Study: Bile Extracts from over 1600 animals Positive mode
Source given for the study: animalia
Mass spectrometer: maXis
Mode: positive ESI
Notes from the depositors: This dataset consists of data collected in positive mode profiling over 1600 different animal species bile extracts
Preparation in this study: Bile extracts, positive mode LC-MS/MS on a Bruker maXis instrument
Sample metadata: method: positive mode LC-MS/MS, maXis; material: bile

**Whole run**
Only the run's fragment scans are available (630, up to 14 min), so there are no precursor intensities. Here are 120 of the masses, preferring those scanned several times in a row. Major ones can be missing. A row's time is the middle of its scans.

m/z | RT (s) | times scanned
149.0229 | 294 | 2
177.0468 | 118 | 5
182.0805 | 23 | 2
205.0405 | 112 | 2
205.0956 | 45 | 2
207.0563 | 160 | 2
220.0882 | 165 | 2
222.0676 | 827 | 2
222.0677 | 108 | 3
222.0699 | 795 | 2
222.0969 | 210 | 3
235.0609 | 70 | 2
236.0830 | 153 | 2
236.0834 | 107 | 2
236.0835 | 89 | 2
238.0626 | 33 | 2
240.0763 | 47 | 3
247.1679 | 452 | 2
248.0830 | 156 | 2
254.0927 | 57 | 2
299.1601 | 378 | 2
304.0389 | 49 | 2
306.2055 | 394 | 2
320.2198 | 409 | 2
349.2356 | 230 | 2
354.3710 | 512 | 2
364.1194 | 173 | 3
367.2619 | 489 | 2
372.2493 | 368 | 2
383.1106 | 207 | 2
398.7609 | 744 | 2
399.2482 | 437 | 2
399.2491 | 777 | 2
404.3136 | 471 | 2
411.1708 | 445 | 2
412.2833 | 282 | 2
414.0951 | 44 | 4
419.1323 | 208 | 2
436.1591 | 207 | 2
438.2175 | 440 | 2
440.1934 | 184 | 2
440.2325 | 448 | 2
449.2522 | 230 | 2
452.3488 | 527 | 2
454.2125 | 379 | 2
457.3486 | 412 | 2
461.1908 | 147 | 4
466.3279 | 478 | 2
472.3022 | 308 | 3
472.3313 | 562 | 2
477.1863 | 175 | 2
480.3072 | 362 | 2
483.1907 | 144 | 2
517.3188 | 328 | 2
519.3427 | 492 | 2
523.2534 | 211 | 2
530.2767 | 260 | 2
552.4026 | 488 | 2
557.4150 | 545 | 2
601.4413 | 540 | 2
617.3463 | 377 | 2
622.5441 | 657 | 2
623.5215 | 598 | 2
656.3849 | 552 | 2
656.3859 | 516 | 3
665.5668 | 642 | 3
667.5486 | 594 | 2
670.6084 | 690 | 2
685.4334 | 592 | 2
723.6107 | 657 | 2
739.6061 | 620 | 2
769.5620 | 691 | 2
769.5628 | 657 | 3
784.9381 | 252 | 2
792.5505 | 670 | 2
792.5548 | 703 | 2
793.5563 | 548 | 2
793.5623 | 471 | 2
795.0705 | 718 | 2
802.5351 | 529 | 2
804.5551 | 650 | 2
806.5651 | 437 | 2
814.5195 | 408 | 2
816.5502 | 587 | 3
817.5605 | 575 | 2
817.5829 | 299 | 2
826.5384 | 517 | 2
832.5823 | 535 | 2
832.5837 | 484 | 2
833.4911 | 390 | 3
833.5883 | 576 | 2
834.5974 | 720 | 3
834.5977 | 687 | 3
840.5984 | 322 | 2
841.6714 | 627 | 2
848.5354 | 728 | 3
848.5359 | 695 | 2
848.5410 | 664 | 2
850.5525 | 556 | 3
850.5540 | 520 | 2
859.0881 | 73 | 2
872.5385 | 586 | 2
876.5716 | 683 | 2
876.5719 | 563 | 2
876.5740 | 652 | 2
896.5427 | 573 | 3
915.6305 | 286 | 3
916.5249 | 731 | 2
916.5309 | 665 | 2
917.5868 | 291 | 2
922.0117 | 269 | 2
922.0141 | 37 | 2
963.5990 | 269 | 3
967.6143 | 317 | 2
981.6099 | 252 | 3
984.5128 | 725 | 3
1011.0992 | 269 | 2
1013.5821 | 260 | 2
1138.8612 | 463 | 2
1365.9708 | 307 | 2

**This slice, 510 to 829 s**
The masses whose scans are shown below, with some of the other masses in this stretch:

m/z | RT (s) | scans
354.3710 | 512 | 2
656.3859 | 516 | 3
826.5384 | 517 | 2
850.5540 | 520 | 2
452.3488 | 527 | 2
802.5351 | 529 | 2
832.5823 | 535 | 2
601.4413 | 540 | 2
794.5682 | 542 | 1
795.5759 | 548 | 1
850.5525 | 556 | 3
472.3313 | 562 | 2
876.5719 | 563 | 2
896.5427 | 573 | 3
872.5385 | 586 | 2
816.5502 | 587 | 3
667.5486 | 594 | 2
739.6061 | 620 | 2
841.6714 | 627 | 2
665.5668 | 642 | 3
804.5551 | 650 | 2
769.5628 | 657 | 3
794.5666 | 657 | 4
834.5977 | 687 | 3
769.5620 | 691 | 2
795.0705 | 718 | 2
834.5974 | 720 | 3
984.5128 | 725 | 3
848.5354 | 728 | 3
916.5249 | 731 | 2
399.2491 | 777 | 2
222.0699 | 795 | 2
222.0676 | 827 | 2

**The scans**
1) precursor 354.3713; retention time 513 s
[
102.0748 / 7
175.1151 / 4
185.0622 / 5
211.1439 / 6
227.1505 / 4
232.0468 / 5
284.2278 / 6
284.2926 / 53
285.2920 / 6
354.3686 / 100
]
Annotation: Tentative formulas, best first: C23H48NO+ 0.37.

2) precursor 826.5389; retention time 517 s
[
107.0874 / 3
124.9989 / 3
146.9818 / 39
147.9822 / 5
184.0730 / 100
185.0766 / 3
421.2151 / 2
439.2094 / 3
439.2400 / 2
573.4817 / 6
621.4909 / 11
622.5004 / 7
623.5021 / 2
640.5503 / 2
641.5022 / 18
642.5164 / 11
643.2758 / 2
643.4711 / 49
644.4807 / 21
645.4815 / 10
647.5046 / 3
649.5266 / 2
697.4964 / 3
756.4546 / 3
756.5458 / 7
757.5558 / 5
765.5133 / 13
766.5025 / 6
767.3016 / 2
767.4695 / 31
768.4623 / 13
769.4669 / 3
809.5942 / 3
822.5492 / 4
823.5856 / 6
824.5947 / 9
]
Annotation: A weak lead: PC 40:10, C48H76NO8P, [M+H]+. A better scan would help confirm this.
Annotated peaks: 184.0730 C5H15NO4P+ | 768.4623 C44H67NO8P+ loss of C4H10

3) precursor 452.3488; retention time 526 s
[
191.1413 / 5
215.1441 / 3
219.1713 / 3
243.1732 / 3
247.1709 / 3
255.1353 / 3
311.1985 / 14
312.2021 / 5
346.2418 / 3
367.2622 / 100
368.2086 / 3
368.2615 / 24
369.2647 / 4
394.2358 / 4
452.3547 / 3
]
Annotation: Tentative formulas, best first: C30H46NO2+ 0.50.

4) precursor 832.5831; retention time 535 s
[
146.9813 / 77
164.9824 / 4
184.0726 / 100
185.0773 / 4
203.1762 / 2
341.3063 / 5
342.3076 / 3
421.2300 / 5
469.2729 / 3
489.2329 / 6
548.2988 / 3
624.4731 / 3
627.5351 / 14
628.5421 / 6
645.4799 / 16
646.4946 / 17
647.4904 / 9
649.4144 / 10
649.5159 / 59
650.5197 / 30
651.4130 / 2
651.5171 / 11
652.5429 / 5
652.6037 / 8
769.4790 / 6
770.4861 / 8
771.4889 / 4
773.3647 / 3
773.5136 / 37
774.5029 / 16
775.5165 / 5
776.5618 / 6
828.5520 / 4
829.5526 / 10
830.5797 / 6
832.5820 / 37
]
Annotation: Ion formula probably C46H84NNaO8P+.
Annotated peaks: 146.9813 C2H5NaO4P+ | 649.4144 C35H63NaO7P+ | 650.5197 C37H74NNaO4P+ | 774.5029 C42H74NNaO8P+ loss of C4H10 | 776.5618 C45H79NO7P+

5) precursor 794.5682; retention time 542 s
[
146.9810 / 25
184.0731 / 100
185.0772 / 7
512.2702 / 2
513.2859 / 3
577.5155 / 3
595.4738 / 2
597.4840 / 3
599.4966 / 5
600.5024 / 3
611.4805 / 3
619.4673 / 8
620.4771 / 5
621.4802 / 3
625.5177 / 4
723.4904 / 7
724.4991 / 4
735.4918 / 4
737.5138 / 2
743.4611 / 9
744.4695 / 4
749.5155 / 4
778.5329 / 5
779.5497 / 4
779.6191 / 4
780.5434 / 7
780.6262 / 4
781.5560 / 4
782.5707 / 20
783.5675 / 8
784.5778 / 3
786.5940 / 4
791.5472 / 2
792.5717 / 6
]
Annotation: Likely formula C45H80NO8P ([M+H]+, ion C45H81NO8P+). Class: Glycerophospholipids.
Annotated peaks: 184.0731 C5H15NO4P+ | 619.4673 C34H68O7P+ | 620.4771 C37H67NO4P+ | 723.4904 C41H72O8P+ loss of C4H9N | 735.4918 C42H72O8P+ loss of C3H9N | 749.5155 C43H74O8P+ loss of C2H7N | 778.5329 C44H77NO8P+ loss of CH4

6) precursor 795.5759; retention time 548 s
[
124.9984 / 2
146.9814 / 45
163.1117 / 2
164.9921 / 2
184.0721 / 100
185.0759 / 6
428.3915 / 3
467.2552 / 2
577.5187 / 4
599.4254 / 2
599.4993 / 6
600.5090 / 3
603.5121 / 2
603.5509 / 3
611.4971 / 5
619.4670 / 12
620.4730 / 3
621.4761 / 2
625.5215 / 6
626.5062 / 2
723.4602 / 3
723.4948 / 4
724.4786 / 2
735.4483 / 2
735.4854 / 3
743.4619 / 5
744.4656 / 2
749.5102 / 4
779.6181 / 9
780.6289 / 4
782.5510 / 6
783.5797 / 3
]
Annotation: Ion formula probably C45H81NO8P+.

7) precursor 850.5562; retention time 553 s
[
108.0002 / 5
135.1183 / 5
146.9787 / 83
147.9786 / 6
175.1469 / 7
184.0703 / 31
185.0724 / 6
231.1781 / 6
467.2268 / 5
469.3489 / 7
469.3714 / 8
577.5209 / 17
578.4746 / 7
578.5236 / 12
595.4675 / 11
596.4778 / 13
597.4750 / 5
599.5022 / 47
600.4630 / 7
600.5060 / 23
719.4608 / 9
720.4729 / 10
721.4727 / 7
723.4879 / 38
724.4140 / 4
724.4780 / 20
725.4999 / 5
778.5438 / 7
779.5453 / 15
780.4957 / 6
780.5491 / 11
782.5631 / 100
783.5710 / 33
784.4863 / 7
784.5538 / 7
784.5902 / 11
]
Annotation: Ion formula probably C45H82NNaO10P+. This ion alone may not settle the call.
Annotated peaks: 147.9786 C3H3NO4P+ | 175.1469 C13H19+ | 719.4608 C39H69NaO8P+ | 724.4140 C36H64NNaO10P+

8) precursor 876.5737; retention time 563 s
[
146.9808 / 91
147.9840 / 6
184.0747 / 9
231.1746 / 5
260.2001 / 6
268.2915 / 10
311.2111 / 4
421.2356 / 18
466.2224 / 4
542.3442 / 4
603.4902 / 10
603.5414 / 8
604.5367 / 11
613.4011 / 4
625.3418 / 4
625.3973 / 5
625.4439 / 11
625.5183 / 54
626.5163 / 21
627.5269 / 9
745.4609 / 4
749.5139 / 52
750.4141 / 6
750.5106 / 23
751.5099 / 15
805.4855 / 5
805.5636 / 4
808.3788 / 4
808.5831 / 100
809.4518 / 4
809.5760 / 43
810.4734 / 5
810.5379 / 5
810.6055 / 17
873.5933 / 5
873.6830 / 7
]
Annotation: Ion formula probably C47H84NNaO10P+. This ion alone may not settle the call.
Annotated peaks: 146.9808 C2H5NaO4P+ | 184.0747 C12H10NO+ | 231.1746 C16H23O+ | 260.2001 C17H26NO+ | 625.3418 C31H55NaO9P+

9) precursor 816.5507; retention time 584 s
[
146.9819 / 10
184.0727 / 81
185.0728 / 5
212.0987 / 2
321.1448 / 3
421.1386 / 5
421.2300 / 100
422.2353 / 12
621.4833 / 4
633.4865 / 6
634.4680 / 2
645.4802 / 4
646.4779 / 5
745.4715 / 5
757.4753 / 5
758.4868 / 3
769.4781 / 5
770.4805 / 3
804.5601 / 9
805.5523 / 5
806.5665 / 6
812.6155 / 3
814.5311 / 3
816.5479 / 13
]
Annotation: Ion formula probably C47H79NO8P+.
Annotated peaks: 184.0727 C5H15NO4P+ | 421.1386 C21H26O7P+ | 645.4802 C36H70O7P+ | 757.4753 C44H70O8P+ loss of C3H9N | 816.5479 C47H79NO8P+ (precursor)

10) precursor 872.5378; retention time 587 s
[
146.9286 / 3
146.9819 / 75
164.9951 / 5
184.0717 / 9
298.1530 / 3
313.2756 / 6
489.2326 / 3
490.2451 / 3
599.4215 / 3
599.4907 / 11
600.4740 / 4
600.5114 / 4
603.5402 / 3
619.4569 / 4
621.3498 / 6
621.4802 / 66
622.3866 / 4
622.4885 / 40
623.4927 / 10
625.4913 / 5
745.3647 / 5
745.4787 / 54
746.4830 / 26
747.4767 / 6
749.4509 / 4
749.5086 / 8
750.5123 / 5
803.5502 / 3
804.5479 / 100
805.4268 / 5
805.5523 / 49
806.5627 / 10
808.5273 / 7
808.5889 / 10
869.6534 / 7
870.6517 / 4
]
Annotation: Ion formula probably C47H80NNaO10P+. This ion alone may not settle the call.
Annotated peaks: 146.9819 C2H5NaO4P+

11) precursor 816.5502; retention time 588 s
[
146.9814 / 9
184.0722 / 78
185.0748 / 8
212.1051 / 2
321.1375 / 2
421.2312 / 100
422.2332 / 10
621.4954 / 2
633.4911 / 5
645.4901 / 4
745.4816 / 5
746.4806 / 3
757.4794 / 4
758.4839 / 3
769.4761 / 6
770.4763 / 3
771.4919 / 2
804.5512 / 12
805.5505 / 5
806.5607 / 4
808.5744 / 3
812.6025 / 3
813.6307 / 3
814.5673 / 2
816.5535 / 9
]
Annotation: Ion formula probably C47H79NO8P+.
Annotated peaks: 184.0722 C5H15NO4P+ | 645.4901 C43H65O4+ | 745.4816 C43H70O8P+ loss of C4H9N | 816.5535 C47H79NO8P+ (precursor)

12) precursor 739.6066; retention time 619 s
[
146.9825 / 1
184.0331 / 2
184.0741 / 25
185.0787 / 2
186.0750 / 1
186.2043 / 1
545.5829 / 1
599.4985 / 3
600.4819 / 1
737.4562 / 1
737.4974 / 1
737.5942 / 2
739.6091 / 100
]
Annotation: A weak lead: SM 38:2;O2, C43H85N2O6P, [M+H-H2O]+.
Annotated peaks: 146.9825 C4H4O4P+ | 739.6091 C43H84N2O5P+ (precursor)

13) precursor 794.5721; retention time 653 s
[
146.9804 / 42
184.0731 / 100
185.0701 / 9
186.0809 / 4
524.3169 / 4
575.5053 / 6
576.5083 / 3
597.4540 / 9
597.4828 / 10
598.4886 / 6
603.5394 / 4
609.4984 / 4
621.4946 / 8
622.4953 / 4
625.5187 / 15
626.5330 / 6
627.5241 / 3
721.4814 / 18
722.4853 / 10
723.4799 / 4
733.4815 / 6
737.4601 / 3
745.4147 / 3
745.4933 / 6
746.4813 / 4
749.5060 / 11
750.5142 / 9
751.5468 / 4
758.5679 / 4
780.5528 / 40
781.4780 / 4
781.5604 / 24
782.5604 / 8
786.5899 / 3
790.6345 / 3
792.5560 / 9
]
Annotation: Ion formula probably C45H81NO8P+. A better scan would help confirm this.
Annotated peaks: 184.0731 C5H15NO4P+ | 597.4540 C38H61O5+ | 721.4814 C41H70O8P+ loss of C4H11N | 749.5060 C43H74O8P+ loss of C2H7N | 780.5528 C44H79NO8P+ loss of CH2

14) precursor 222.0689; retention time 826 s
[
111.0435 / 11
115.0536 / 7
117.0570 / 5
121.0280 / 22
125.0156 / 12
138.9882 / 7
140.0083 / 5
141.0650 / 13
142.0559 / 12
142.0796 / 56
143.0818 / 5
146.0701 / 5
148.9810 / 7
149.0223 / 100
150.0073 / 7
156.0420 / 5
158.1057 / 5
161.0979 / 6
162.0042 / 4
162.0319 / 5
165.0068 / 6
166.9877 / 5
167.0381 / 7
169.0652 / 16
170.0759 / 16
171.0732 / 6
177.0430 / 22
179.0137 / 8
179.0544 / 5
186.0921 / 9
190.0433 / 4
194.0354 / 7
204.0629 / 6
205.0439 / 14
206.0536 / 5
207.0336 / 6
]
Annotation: Ion formula probably C12H13ClNO+. The call may need more than this one scan. Some main peaks are unassigned, so the spectrum may be mixed.

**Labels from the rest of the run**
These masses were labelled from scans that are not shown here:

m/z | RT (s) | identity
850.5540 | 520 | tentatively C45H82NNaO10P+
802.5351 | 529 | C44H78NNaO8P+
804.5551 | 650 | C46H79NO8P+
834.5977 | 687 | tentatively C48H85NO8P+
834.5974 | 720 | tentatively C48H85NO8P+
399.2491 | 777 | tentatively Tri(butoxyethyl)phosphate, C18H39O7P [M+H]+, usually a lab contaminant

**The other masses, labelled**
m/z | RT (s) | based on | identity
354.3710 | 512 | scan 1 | unknown
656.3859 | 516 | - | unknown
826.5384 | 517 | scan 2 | tentatively PC 40:10, C48H76NO8P [M+H]+
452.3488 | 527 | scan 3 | unknown
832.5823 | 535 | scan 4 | tentatively C46H84NNaO8P+
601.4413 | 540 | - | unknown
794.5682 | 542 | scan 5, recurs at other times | probably C45H80NO8P [M+H]+ (perhaps background, or a peak's tail)
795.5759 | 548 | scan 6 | perhaps an isotope peak of C45H81NO8P+
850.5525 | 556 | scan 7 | tentatively C45H82NNaO10P+
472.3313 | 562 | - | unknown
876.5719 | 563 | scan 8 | tentatively C47H84NNaO10P+
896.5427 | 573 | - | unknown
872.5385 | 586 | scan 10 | tentatively C47H80NNaO10P+
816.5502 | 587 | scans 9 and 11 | tentatively C47H79NO8P+
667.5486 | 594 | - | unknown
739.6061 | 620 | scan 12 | tentatively SM 38:2;O2, C43H85N2O6P [M+H-H2O]+
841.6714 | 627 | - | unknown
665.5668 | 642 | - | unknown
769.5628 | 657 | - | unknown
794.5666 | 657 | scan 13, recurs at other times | tentatively C45H81NO8P+ (perhaps background, or a peak's tail)
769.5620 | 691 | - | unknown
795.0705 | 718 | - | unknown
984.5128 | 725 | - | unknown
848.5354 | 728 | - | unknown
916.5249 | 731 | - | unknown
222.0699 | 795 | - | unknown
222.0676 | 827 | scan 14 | tentatively C12H13ClNO+ (the spectrum may be mixed)